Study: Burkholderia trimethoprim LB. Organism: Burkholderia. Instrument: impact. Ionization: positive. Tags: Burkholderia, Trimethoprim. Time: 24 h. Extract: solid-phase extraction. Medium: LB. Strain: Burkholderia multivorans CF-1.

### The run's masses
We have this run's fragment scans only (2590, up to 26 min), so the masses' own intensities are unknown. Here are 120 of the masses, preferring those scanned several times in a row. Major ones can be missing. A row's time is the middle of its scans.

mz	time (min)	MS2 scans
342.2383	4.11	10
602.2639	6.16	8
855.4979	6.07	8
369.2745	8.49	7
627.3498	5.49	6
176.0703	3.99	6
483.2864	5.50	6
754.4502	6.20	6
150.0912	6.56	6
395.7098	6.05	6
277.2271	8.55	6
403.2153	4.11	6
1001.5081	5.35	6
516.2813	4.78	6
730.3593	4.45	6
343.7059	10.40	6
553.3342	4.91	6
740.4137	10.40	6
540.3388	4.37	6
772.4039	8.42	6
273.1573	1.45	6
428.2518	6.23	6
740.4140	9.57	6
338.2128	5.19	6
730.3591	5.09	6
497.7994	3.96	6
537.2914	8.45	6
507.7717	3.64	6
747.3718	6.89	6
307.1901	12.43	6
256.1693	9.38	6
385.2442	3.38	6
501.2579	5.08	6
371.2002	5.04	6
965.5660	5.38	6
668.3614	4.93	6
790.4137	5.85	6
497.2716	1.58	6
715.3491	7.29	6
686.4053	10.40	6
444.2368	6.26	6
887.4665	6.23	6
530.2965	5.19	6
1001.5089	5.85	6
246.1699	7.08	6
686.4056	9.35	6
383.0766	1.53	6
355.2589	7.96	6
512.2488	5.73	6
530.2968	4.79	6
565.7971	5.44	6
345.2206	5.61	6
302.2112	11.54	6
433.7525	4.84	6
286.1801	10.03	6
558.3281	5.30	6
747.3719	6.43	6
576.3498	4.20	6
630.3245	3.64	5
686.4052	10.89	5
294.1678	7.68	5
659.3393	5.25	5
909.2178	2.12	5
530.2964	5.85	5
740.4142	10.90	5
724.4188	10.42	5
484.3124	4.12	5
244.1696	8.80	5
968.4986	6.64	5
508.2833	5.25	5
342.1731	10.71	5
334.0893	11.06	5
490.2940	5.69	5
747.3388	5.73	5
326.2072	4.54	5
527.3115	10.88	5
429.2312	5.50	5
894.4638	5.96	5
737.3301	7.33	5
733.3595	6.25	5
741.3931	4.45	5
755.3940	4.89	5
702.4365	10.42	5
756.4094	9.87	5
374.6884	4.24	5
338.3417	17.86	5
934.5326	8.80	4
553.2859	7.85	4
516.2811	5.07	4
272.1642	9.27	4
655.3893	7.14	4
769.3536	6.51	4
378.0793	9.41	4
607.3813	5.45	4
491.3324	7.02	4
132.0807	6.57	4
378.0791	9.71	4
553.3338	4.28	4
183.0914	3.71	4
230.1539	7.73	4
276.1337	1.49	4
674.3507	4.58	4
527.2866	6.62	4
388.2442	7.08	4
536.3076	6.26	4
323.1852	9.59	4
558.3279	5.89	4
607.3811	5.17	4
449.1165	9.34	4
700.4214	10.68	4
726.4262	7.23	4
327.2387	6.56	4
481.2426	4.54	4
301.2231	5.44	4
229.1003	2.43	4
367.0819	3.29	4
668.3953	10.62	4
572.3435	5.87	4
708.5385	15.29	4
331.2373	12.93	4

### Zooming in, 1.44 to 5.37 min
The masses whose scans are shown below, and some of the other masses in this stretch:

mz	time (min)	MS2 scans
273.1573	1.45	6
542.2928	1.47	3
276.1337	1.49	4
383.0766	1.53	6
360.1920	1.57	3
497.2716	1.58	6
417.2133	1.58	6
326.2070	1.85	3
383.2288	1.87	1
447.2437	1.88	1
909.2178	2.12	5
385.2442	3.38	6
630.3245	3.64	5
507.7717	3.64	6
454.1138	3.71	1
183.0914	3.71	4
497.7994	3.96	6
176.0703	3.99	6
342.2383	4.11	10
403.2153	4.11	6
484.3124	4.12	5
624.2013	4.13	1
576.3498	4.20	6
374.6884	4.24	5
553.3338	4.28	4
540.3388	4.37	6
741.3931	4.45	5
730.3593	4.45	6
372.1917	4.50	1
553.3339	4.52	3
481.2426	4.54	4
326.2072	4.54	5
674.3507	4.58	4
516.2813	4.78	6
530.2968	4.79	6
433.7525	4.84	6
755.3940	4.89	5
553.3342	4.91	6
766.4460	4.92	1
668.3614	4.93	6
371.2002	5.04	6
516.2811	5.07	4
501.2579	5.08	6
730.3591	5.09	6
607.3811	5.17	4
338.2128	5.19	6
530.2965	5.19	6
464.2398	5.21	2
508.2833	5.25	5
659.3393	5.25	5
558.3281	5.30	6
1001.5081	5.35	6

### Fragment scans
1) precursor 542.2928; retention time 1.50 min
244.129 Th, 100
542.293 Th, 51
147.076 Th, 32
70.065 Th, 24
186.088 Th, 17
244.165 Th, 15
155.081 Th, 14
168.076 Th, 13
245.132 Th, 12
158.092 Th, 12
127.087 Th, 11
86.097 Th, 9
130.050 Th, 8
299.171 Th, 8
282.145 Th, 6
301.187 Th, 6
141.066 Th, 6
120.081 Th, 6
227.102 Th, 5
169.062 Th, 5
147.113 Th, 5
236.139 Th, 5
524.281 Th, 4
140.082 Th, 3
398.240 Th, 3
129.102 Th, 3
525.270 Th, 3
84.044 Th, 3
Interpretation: C23H40N7O8+; most likely C23H39N7O8 as [M+H]+. No structure assigned. Estimated probability 0.97. Likely class: Polypeptides.
Peak assignments: 542.293: C23H40N7O8+ precursor; 524.281: C23H38N7O7+ (loss of H2O); 301.187: C13H25N4O4+; 299.171: C13H23N4O4+; 282.145: C13H20N3O4+; 244.165: C11H22N3O3+; 244.129: C10H18N3O4+; 236.139: C12H18N3O2+; 227.102: C10H15N2O4+; 186.088: C7H12N3O3+; 169.062: C7H9N2O3+; 168.076: C7H10N3O2+; 158.092: C6H12N3O2+; 155.081: C7H11N2O2+; 147.113: C6H15N2O2+; 147.076: C5H11N2O3+; 141.066: C6H9N2O2+; 130.050: C5H8NO3+; 127.087: C6H11N2O+; 120.081: C8H10N+; 86.097: C5H12N+; 70.065: C4H8N+
Ranked candidates for C23H39N7O8 [M+H]+: CC(C)CC(NC(=O)CNC(=O)C(N)CCC(N)=O)C(=O)N1CCCC1C(=O)NC(CCC(N)=O)C(=O)O (in silico), p=0.10; CCC(C)C(NC(=O)CNC(=O)C(N)CCC(N)=O)C(=O)N1CCCC1C(=O)NC(CCC(N)=O)C(=O)O (in silico), p=0.03; none of these, p=0.87

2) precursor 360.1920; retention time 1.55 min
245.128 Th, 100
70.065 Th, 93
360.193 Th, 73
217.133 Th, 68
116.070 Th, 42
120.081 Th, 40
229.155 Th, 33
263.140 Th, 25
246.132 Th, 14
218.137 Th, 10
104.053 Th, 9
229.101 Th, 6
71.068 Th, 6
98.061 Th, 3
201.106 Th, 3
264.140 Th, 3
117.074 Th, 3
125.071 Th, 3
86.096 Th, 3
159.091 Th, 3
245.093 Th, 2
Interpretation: Ion formula C19H26N3O4+; adduct and structure open. Possibly formed in the source. Estimated probability 0.91.
Peak assignments: 360.193: C19H26N3O4+ precursor; 263.140: C14H19N2O3+ (loss of C5H7NO); 245.128: C14H17N2O2+ (loss of C5H9NO2); 229.155: C11H21N2O3+ (loss of C8H5NO); 229.101: C18H13+; 217.133: C13H17N2O+ (loss of C6H9NO3); 120.081: C8H10N+; 116.070: C5H10NO2+; 70.065: C4H8N+

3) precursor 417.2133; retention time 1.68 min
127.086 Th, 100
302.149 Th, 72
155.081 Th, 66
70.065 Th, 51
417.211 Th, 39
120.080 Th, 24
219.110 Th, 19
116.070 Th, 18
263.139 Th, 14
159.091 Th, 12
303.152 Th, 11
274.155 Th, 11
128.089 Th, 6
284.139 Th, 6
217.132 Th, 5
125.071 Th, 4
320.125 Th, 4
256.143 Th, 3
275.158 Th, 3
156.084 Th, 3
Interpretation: C21H29N4O5+; most likely C21H28N4O5 as [M+H]+. No structure assigned. Estimated probability 0.98. Likely class: Polypeptides.
Peak assignments: 417.211: C21H29N4O5+ precursor; 302.149: C16H20N3O3+ (loss of C5H9NO2); 284.139: C16H18N3O2+ (loss of C5H11NO3); 274.155: C15H20N3O2+ (loss of C6H9NO3); 263.139: C14H19N2O3+ (loss of C7H10N2O2); 159.091: C10H11N2+; 155.081: C7H11N2O2+; 127.086: C6H11N2O+; 120.080: C8H10N+; 116.070: C5H10NO2+; 70.065: C4H8N+
Ranked candidates for C21H28N4O5 [M+H]+: NCC(=O)N1CCCC1C(=O)NC(Cc1ccccc1)C(=O)N1CCCC1C(=O)O (in silico), p=0.21; none of these, p=0.79

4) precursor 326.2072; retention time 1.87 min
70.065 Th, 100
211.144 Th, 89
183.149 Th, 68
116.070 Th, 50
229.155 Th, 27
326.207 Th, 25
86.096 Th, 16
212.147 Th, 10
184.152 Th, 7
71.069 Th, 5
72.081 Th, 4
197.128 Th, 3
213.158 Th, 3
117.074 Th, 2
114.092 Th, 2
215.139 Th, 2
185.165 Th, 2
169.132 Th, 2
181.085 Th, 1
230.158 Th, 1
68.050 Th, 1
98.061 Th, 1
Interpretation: C16H28N3O4+; most likely C16H27N3O4 as [M+H]+. No structure assigned. Estimated probability 1.00. Likely class: Carboxylic acids and derivatives.
Peak assignments: 326.207: C16H28N3O4+ precursor; 229.155: C11H21N2O3+ (loss of C5H7NO); 211.144: C11H19N2O2+ (loss of C5H9NO2); 183.149: C10H19N2O+ (loss of C6H9NO3); 116.070: C5H10NO2+; 86.096: C5H12N+; 70.065: C4H8N+
Ranked candidates for C16H27N3O4 [M+H]+: Pro-Leu-Pro, CC(C)CC(NC(=O)C1CCCN1)C(=O)N1CCCC1C(=O)O, p=0.21; Pro-Ile-Pro, CCC(C)C(NC(=O)C1CCCN1)C(=O)N1CCCC1C(=O)O, p=0.18; none of these, p=0.61

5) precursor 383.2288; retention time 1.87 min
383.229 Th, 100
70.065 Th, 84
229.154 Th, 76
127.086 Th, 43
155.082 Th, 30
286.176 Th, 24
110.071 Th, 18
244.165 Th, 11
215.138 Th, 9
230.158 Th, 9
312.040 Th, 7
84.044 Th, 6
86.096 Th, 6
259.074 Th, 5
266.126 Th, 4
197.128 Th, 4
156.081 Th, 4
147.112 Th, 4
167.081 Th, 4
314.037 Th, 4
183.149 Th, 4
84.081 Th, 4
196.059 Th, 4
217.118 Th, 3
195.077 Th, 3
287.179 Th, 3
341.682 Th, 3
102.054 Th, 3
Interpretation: C18H31N4O5+; most likely C18H30N4O5 as [M+H]+. No structure assigned. Estimated probability 0.97. Likely class: Polypeptides.
Peak assignments: 383.229: C18H31N4O5+ precursor; 286.176: C13H24N3O4+ (loss of C5H7NO); 244.165: C11H22N3O3+ (loss of C7H9NO2); 229.154: C11H21N2O3+ (loss of C7H10N2O2); 217.118: C9H17N2O4+ (loss of C9H14N2O); 215.138: C10H19N2O3+ (loss of C8H12N2O2); 197.128: C10H17N2O2+ (loss of C8H14N2O3); 183.149: C10H19N2O+; 167.081: C8H11N2O2+; 156.081: C11H10N+; 155.082: C7H11N2O2+; 147.112: C6H15N2O2+; 127.086: C6H11N2O+; 110.071: C5H8N3+; 86.096: C5H12N+; 84.081: C5H10N+; 84.044: C4H6NO+; 70.065: C4H8N+

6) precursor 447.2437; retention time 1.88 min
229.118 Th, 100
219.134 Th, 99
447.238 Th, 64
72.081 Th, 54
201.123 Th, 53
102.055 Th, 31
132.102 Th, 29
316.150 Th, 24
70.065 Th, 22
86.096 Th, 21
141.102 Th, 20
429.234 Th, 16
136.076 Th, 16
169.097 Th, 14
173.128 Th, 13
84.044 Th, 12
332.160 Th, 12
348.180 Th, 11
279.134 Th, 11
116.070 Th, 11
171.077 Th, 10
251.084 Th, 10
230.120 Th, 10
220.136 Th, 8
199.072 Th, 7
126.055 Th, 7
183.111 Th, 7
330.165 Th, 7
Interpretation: Precursor loses H2O to 429.234. Low-mass fragments fit 173.128 C8H17N2O2+, 171.077 C7H11N2O3+, 169.097 C8H13N2O2+, 136.076 C8H10NO+, 132.102 C6H14NO2+, 126.055 C6H8NO2+, 102.055 C4H8NO2+, 86.096 C5H12N+, 84.044 C4H6NO+, 72.081 C4H10N+, 70.065 C4H8N+. Formula candidates: C19H35N4O8+, score 0.28. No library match.

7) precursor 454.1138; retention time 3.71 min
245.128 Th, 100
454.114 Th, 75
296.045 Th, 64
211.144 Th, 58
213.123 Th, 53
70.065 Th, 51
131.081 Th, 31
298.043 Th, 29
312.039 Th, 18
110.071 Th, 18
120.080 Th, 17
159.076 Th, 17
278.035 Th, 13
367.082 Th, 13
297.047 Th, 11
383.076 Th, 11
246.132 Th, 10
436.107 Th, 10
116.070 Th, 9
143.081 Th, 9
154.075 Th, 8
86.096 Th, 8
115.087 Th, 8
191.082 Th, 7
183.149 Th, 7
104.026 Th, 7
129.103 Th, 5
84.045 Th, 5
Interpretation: Low-mass fragments fit 159.076 C6H11N2O3+, 143.081 C6H11N2O2+, 131.081 C5H11N2O2+, 129.103 C6H13N2O+, 120.080 C8H10N+, 115.087 C5H11N2O+, 86.096 C5H12N+, 70.065 C4H8N+. Formula: undetermined. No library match.

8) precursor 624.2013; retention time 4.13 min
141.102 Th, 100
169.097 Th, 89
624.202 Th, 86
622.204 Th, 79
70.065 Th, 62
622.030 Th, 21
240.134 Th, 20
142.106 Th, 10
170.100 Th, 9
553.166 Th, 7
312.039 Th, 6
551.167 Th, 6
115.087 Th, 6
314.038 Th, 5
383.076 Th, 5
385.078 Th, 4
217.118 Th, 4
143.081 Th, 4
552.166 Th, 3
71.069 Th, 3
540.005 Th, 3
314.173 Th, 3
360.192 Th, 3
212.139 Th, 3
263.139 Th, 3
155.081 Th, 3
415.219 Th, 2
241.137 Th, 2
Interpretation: Low-mass fragments fit 169.097 C8H13N2O2+, 141.102 C7H13N2O+, 70.065 C4H8N+. Formula: undetermined. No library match.

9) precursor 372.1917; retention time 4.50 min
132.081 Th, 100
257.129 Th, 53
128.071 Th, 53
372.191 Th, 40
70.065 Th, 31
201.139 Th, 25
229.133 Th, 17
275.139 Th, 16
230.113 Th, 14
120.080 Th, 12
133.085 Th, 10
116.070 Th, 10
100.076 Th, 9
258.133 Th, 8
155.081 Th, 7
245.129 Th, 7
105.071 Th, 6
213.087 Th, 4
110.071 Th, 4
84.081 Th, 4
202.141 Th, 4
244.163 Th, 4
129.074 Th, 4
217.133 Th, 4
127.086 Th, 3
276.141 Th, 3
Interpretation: C20H26N3O4+; most likely C20H25N3O4 as [M+H]+. No structure assigned. Estimated probability 0.73. Likely class: Carboxylic acids and derivatives.
Peak assignments: 372.191: C20H26N3O4+ precursor; 275.139: C15H19N2O3+ (loss of C5H7NO); 257.129: C15H17N2O2+ (loss of C5H9NO2); 245.129: C14H17N2O2+ (loss of C6H9NO2); 230.113: C9H16N3O4+ (loss of C11H10); 229.133: C14H17N2O+ (loss of C6H9NO3); 213.087: C9H13N2O4+ (loss of C11H13N); 201.139: C13H17N2+ (loss of C7H9NO4); 155.081: C7H11N2O2+; 132.081: C9H10N+; 128.071: C6H10NO2+; 120.080: C8H10N+; 116.070: C5H10NO2+; 110.071: C5H8N3+; 105.071: C8H9+; 100.076: C5H10NO+; 84.081: C5H10N+; 70.065: C4H8N+

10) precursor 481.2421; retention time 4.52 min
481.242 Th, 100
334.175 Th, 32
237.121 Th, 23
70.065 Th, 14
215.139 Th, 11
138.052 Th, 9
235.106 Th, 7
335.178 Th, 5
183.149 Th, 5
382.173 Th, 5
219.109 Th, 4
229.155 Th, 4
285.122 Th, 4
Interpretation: C24H34N4NaO5+; most likely C24H34N4O5 as [M+Na]+. No structure assigned. Estimated probability 0.91.
Peak assignments: 481.242: C24H34N4NaO5+ precursor; 382.173: C19H25N3NaO4+ (loss of C5H9NO); 285.122: C16H17N2O3+ (loss of C8H17N2NaO2); 237.121: C10H18N2NaO3+; 235.106: C10H16N2NaO3+; 215.139: C10H19N2O3+; 183.149: C10H19N2O+; 138.052: C5H9NNaO2+; 70.065: C4H8N+
Ranked candidates for C24H34N4O5 [M+Na]+: CC(C)C(N)C(=O)N1CCCC1C(=O)N1CCCC1C(=O)NC(Cc1ccccc1)C(=O)O (in silico), p=0.17; none of these, p=0.83

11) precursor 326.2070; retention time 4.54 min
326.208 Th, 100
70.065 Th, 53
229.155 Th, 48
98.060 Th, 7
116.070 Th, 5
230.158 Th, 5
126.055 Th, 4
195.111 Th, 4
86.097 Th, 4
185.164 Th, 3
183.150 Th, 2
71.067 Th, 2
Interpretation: Ion formula C16H28N3O4+; adduct and structure open. Estimated probability 1.00. Likely class: Polypeptides. Possibly formed in the source.
Peak assignments: 326.208: C16H28N3O4+ precursor; 229.155: C11H21N2O3+ (loss of C5H7NO); 185.164: C10H21N2O+ (loss of C6H7NO3); 183.150: C10H19N2O+ (loss of C6H9NO3); 126.055: C6H8NO2+; 116.070: C5H10NO2+; 98.060: C5H8NO+; 86.097: C5H12N+; 70.065: C4H8N+

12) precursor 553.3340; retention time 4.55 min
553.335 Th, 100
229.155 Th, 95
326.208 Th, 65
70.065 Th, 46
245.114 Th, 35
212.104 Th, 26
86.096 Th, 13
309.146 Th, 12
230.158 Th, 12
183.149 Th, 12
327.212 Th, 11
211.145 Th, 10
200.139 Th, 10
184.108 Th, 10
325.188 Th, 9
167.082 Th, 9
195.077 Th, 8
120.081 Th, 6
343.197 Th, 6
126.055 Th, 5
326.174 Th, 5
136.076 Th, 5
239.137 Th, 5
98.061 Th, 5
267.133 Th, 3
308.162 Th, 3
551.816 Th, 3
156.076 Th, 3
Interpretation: C26H45N6O7+; most likely C26H44N6O7 as [M+H]+. No structure assigned. Estimated probability 0.99. Likely class: Polypeptides.
Peak assignments: 553.335: C26H45N6O7+ precursor; 343.197: C15H27N4O5+; 326.208: C16H28N3O4+; 229.155: C11H21N2O3+; 212.104: C9H14N3O3+; 211.145: C11H19N2O2+; 200.139: C9H18N3O2+; 195.077: C9H11N2O3+; 184.108: C8H14N3O2+; 183.149: C10H19N2O+; 136.076: C8H10NO+; 126.055: C6H8NO2+; 120.081: C8H10N+; 98.061: C5H8NO+; 86.096: C5H12N+; 70.065: C4H8N+

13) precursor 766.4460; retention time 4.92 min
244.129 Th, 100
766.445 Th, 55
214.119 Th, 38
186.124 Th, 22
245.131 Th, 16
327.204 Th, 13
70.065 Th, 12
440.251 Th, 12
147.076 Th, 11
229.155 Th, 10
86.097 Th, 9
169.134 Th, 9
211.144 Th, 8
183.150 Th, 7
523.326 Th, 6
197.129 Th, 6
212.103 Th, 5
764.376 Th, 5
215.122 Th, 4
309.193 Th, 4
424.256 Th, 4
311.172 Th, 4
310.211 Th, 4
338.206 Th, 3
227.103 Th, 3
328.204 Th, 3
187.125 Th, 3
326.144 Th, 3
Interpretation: C35H60N9O10+; most likely C35H59N9O10 as [M+H]+. No structure assigned. Estimated probability 0.81.
Peak assignments: 766.445: C35H60N9O10+ precursor; 327.204: C16H23N8+; 309.193: C15H25N4O3+; 244.129: C10H18N3O4+; 229.155: C11H21N2O3+; 214.119: C9H16N3O3+; 212.103: C9H14N3O3+; 211.144: C11H19N2O2+; 197.129: C10H17N2O2+; 186.124: C8H16N3O2+; 183.150: C10H19N2O+; 169.134: C9H17N2O+; 147.076: C5H11N2O3+; 86.097: C5H12N+; 70.065: C4H8N+

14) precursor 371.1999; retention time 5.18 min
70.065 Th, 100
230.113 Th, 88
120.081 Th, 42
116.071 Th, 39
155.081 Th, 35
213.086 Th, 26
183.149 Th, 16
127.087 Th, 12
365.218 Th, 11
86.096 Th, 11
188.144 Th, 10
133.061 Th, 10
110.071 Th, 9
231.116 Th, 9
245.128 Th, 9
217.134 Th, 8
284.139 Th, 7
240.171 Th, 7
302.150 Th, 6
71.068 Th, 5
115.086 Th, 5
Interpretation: Low-mass fragments fit 155.081 C7H11N2O2+, 127.087 C6H11N2O+, 120.081 C8H10N+, 116.071 C5H10NO2+, 110.071 C5H8N3+, 86.096 C5H12N+, 70.065 C4H8N+. Formula: undetermined. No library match.

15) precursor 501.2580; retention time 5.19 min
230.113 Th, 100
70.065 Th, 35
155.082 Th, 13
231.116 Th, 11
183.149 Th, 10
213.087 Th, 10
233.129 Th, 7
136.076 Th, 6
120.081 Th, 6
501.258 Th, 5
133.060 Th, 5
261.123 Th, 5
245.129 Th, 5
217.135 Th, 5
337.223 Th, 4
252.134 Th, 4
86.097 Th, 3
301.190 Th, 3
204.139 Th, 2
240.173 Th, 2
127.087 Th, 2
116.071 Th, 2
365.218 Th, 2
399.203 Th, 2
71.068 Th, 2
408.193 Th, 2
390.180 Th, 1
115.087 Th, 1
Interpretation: Low-mass fragments fit 155.082 C7H11N2O2+, 136.076 C8H10NO+, 120.081 C8H10N+, 70.065 C4H8N+. Formula: undetermined. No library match.

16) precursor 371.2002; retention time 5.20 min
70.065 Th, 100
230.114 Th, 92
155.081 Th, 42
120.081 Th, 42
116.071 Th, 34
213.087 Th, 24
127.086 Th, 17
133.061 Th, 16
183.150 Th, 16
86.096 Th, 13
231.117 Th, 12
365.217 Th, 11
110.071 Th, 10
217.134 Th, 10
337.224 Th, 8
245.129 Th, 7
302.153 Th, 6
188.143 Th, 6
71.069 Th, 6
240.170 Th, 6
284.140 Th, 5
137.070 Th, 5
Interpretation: Low-mass fragments fit 155.081 C7H11N2O2+, 127.086 C6H11N2O+, 120.081 C8H10N+, 116.071 C5H10NO2+, 110.071 C5H8N3+, 86.096 C5H12N+, 70.065 C4H8N+. Formula: undetermined. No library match.

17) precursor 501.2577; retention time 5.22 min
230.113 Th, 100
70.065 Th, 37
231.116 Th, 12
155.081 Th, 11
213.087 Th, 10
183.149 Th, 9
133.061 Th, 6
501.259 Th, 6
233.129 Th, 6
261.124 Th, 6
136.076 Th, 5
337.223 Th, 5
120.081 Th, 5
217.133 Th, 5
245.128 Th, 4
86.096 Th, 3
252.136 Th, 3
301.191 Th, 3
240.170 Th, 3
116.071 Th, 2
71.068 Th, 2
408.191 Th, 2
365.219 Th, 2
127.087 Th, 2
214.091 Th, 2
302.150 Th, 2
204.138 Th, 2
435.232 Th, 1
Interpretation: Low-mass fragments fit 155.081 C7H11N2O2+, 136.076 C8H10NO+, 70.065 C4H8N+. Formula: undetermined. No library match.

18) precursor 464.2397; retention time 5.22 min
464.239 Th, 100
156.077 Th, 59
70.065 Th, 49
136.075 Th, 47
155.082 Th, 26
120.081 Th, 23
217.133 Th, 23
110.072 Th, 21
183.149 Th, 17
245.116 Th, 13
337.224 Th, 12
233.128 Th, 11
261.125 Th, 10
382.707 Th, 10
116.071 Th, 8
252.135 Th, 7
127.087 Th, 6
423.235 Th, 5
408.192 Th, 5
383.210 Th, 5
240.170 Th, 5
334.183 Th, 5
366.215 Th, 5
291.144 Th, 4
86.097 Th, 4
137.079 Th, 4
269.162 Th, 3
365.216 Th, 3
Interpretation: Low-mass fragments fit 156.077 C6H10N3O2+, 155.082 C7H11N2O2+, 136.075 C8H10NO+, 120.081 C8H10N+, 110.072 C5H8N3+, 86.097 C5H12N+, 70.065 C4H8N+. Formula: undetermined. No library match.

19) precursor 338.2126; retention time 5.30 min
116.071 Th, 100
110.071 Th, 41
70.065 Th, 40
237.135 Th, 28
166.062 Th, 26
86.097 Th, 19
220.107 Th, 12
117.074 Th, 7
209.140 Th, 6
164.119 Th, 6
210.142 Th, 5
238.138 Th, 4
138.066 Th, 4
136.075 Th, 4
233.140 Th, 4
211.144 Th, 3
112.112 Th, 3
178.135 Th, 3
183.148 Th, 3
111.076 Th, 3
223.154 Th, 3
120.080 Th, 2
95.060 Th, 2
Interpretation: Low-mass fragments fit 116.071 C5H10NO2+, 110.071 C5H8N3+, 86.097 C5H12N+, 70.065 C4H8N+. Formula: undetermined. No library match.

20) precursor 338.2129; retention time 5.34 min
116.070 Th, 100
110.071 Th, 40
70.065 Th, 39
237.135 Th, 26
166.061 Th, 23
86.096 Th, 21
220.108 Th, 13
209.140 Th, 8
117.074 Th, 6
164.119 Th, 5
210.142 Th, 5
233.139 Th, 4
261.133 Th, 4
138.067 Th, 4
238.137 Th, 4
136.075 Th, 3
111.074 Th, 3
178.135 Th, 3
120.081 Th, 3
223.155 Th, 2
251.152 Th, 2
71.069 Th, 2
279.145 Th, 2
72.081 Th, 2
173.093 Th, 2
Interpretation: Low-mass fragments fit 116.070 C5H10NO2+, 110.071 C5H8N3+, 86.096 C5H12N+, 70.065 C4H8N+. Formula: undetermined. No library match.

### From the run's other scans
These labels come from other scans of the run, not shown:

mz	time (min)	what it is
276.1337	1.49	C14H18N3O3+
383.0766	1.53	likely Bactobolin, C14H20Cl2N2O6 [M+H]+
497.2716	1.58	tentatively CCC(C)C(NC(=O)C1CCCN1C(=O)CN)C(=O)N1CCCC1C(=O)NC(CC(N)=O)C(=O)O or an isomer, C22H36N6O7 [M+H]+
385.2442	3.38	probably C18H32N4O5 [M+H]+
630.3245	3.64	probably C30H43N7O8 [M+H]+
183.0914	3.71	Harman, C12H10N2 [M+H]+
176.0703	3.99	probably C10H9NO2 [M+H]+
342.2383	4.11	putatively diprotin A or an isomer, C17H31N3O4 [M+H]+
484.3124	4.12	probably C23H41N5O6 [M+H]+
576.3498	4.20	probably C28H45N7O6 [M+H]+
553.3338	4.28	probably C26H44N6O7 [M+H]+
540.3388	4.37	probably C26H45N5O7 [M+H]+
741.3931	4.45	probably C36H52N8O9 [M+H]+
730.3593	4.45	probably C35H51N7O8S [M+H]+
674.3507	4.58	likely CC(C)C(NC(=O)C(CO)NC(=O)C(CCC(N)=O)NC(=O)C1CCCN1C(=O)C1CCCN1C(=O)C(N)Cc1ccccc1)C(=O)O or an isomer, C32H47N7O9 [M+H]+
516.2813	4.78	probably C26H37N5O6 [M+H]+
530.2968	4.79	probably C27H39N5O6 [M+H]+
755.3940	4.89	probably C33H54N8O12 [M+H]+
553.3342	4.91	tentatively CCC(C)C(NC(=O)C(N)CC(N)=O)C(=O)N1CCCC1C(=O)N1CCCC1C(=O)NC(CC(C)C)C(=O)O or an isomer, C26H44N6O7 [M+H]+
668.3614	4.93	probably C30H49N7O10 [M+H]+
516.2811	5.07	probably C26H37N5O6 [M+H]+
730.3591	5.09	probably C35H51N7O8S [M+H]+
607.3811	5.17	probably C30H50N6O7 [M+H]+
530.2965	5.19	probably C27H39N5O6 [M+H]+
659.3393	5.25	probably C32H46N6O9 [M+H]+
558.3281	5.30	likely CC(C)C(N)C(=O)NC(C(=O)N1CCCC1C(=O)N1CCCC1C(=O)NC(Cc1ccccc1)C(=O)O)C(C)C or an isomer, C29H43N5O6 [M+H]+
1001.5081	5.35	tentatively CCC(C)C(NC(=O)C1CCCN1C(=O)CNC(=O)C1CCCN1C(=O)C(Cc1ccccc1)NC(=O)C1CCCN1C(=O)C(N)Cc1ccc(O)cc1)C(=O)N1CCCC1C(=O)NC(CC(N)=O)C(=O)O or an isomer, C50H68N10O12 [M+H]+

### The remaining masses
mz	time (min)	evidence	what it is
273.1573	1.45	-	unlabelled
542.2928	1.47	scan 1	probably C23H39N7O8 [M+H]+
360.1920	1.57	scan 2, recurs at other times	probably C19H26N3O4+ (perhaps background, or a peak's tail)
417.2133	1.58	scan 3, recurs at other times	probably C21H28N4O5 [M+H]+ (perhaps background, or a peak's tail)
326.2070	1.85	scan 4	probably C16H27N3O4 [M+H]+
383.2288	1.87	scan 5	probably C18H30N4O5 [M+H]+
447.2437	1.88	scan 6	unlabelled
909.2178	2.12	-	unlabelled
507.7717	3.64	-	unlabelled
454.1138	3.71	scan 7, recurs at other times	unlabelled (perhaps background, or a peak's tail)
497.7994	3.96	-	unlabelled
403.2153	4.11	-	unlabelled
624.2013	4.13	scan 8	unlabelled
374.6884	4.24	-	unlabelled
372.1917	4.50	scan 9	probably C20H25N3O4 [M+H]+
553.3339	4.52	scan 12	probably C26H44N6O7 [M+H]+
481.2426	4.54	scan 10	probably C24H34N4O5 [M+Na]+
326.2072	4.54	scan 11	C16H28N3O4+
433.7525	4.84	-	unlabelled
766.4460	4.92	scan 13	probably C35H59N9O10 [M+H]+
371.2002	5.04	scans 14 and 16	unlabelled
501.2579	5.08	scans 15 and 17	unlabelled
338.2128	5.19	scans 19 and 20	unlabelled
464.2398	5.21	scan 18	unlabelled
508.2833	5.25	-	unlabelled